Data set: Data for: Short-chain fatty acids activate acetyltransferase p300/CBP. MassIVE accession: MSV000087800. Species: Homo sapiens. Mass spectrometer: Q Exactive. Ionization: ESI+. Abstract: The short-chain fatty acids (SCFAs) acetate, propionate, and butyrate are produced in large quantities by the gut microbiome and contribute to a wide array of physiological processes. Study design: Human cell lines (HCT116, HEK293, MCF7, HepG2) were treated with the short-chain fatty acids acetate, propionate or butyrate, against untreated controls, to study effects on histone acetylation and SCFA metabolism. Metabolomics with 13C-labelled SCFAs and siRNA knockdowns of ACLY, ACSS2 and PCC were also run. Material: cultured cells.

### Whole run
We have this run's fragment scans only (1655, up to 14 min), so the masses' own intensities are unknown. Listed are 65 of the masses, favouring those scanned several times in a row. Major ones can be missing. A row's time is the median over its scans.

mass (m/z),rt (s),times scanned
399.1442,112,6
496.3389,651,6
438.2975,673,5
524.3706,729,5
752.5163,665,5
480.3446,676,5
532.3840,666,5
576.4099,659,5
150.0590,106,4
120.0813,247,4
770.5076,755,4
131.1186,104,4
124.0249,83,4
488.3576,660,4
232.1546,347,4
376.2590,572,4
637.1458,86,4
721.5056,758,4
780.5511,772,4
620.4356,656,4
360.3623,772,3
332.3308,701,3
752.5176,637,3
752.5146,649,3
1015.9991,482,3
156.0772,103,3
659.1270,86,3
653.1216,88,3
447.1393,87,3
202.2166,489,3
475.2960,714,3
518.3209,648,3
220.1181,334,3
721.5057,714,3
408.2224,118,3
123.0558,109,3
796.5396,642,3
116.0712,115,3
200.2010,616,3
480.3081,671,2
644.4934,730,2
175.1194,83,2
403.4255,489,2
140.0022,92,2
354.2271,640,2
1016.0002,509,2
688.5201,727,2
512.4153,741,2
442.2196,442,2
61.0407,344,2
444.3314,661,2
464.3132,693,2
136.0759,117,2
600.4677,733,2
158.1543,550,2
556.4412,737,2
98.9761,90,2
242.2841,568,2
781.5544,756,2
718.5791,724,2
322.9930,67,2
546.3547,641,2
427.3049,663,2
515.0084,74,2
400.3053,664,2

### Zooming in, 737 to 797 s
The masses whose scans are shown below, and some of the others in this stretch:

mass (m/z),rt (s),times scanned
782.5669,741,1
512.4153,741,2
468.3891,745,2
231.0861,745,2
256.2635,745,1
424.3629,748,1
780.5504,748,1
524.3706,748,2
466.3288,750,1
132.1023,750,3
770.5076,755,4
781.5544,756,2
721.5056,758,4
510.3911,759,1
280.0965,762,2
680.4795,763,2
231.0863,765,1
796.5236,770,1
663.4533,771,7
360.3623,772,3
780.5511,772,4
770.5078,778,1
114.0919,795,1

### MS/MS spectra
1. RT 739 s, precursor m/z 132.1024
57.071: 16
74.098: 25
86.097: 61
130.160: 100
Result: Ion formula C6H14NO2+; adduct and structure open. Likely class: Carboxylic acids and derivatives.
Peaks:
57.071: C4H9+ (C2H5NO2 lost)
74.098: C4H12N+ (C2H2O2 lost)
86.097: C5H12N+ (CH2O2 lost)

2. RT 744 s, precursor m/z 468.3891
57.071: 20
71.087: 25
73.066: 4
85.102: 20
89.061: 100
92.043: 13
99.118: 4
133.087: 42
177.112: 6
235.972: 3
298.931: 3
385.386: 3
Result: [M+NH4]+ of C24H50O7; a weak lead is Hexaethylene glycol monododecyl ether, CCCCCCCCCCCCOCCOCCOCCOCCOCCOCCO or something close to it. Likely class: Organooxygen compounds.
Peaks:
57.071: C4H9+
71.087: C5H11+
85.102: C6H13+

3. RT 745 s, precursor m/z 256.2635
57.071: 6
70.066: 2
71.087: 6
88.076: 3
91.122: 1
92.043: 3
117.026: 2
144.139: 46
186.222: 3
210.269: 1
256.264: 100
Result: C16H34NO+; most likely C16H33NO as [M+H]+. No structure assigned. Likely class: Fatty Acyls.
Chance of each structure for C16H33NO [M+H]+:
N-octyloctanamide, CCCCCCCCNC(=O)CCCCCCC, p=24%
N-(6-methylheptyl)octanamide, CCCCCCCC(=O)NCCCCCC(C)C, p=5%
something else, p=71%
Peaks:
57.071: C4H9+
70.066: C4H8N+
71.087: C5H11+
88.076: C4H10NO+
144.139: C8H18NO+
186.222: C12H28N+ (C4H6O lost)
256.264: precursor

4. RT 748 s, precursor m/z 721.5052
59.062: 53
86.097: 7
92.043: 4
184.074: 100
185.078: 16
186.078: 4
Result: Small ions: 86.097 C5H12N+, 59.062 C2H7N2+.

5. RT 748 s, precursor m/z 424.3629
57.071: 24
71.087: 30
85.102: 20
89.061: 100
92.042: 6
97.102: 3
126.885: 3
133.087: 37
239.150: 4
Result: [M+NH4]+ of C22H46O6; a weak lead is Laureth-5, CCCCCCCCCCCCOCCOCCOCCOCCOCCO or something close to it. Likely class: Organooxygen compounds.
Peaks:
57.071: C4H9+
71.087: C5H11+
85.102: C6H13+

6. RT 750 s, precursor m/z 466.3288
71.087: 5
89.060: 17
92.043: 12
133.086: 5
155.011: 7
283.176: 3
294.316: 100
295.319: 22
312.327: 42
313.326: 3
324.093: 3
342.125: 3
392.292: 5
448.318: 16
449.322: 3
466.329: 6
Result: C23H49NO6P+; most likely C23H48NO6P as [M+H]+. No structure assigned. Likely class: Glycerophospholipids.
Peaks:
71.087: C5H11+
155.011: C3H8O5P+
294.316: C20H40N+
312.327: C20H42NO+
392.292: C20H43NO4P+ (C3H6O2 lost)
466.329: precursor

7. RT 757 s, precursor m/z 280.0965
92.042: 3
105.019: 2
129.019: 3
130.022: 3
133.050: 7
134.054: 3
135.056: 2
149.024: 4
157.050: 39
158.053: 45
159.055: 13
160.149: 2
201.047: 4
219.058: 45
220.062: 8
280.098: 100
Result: Tentative composition C18H16OP+. What was isolated is the M+1 isotope of that ion.

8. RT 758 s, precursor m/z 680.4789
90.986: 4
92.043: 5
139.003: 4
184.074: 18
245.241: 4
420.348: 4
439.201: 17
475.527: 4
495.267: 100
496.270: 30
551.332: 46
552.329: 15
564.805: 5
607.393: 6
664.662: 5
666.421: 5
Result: [M+NH4]+ of C42H63O4P; a weak lead is Tris(2,4-di-tert-butylphenyl)phosphate, CC(C)(C)c1ccc(OP(=O)(Oc2ccc(C(C)(C)C)cc2C(C)(C)C)Oc2ccc(C(C)(C)C)cc2C(C)(C)C)c(C(C)(C)C)c1 or something close to it.
Chance of each structure for C42H63O4P [M+NH4]+:
Tris(2,4-di-tert-butylphenyl)phosphate, CC(C)(C)c1ccc(OP(=O)(Oc2ccc(C(C)(C)C)cc2C(C)(C)C)Oc2ccc(C(C)(C)C)cc2C(C)(C)C)c(C(C)(C)C)c1, p=44%
tris(3,5-ditert-butylphenyl) phosphate, CC(C)(C)c1cc(OP(=O)(Oc2cc(C(C)(C)C)cc(C(C)(C)C)c2)Oc2cc(C(C)(C)C)cc(C(C)(C)C)c2)cc(C(C)(C)C)c1, p=5%
something else, p=51%
Peaks:
184.074: C5H15NO4P+
495.267: C30H40O4P+
551.332: C34H48O4P+
552.329: C33H47NO4P+
607.393: C38H56O4P+ (C4H11N lost)

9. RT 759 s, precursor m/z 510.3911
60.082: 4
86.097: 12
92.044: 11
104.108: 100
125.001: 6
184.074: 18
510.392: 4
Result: LPC O-18:0, C26H56NO6P, [M+H]+ (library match). Branching and the place of the chain on the backbone are not determined. Belongs to ether lysophosphatidylcholine.
Peaks:
60.082: C3H10N+
86.097: C5H12N+
104.108: C5H14NO+
125.001: C2H6O4P+
184.074: C5H15NO4P+
510.392: precursor

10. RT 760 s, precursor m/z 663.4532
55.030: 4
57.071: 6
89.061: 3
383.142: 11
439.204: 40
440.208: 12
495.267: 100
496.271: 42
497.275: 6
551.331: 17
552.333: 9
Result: Likely Tris(2,4-di-tert-butylphenyl)phosphate, CC(C)(C)c1ccc(OP(=O)(Oc2ccc(C(C)(C)C)cc2C(C)(C)C)Oc2ccc(C(C)(C)C)cc2C(C)(C)C)c(C(C)(C)C)c1 (C42H63O4P, [M+H]+). Likely class: Organic phosphoric acids and derivatives.
Chance of each structure for C42H63O4P [M+H]+:
Tris(2,4-di-tert-butylphenyl)phosphate, CC(C)(C)c1ccc(OP(=O)(Oc2ccc(C(C)(C)C)cc2C(C)(C)C)Oc2ccc(C(C)(C)C)cc2C(C)(C)C)c(C(C)(C)C)c1, p=82%
something else, p=18%
Peaks:
57.071: C4H9+ from *C(C)(C)C
383.142: C22H24O4P+
439.204: C26H32O4P+
495.267: C30H40O4P+
551.331: C34H48O4P+

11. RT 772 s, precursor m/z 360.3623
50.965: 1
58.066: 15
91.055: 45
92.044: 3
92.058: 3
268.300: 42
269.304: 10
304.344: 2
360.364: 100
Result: Cetalkonium, CCCCCCCCCCCCCCCC[N+](C)(C)Cc1ccccc1 or a close isomer (C25H46N, [M]+). Likely class: Benzene and substituted derivatives.
Peaks:
58.066: C3H8N+
91.055: C7H7+
268.300: C18H38N+ (C7H8 lost)
360.364: precursor

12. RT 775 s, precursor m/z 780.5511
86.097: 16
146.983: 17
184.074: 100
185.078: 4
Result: C44H79NO8P+; most likely C44H78NO8P as [M+H]+. No structure assigned. Likely class: Glycerophospholipids.
Peaks:
86.097: C5H12N+
184.074: C5H15NO4P+

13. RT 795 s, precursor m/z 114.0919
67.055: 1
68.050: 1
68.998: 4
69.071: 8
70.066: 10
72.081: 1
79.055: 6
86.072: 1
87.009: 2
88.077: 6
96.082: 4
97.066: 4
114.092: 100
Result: Ion formula C6H12NO+; adduct and structure open.
Peaks:
67.055: C5H7+ (CH5NO lost)
68.050: C4H6N+ (C2H6O lost)
69.071: C5H9+ (CH3NO lost)
70.066: C4H8N+ (C2H4O lost)
72.081: C4H10N+ (C2H2O lost)
79.055: C6H7+ (H2O + NH3 lost)
88.077: C4H10NO+ (C2H2 lost)
96.082: C6H10N+ (H2O lost)
97.066: C6H9O+ (NH3 lost)
114.092: precursor

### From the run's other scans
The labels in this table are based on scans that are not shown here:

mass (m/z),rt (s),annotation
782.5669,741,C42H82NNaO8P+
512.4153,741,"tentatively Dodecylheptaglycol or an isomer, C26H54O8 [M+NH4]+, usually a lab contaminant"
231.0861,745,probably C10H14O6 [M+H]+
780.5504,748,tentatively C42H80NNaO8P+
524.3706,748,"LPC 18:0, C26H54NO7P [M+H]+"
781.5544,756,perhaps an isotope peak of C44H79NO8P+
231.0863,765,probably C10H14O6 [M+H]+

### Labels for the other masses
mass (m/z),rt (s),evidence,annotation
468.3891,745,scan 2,"tentatively Hexaethylene glycol monododecyl ether or an isomer, C24H50O7 [M+NH4]+, usually a lab contaminant"
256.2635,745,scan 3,probably C16H33NO [M+H]+
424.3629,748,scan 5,"tentatively Laureth-5 or an isomer, C22H46O6 [M+NH4]+, usually a lab contaminant"
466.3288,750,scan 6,probably C23H48NO6P [M+H]+
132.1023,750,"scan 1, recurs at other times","C6H14NO2+ (perhaps background, or a peak's tail)"
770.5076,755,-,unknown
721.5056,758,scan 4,unknown
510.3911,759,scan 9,"putatively LPC O-18:0, C26H56NO6P [M+H]+"
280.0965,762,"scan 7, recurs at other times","perhaps an isotope peak of C18H16OP+ (perhaps background, or a peak's tail)"
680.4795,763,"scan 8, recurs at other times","tentatively Tris(2,4-di-tert-butylphenyl)phosphate or an isomer, C42H63O4P [M+NH4]+, usually a lab contaminant (perhaps background, or a peak's tail)"
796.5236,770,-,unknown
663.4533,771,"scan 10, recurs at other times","likely Tris(2,4-di-tert-butylphenyl)phosphate, C42H63O4P [M+H]+, usually a lab contaminant (perhaps background, or a peak's tail)"
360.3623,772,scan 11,"Cetalkonium or an isomer, C25H46N [M]+, usually a lab contaminant"
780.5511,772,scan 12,probably C44H78NO8P [M+H]+
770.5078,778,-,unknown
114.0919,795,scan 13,C6H12NO+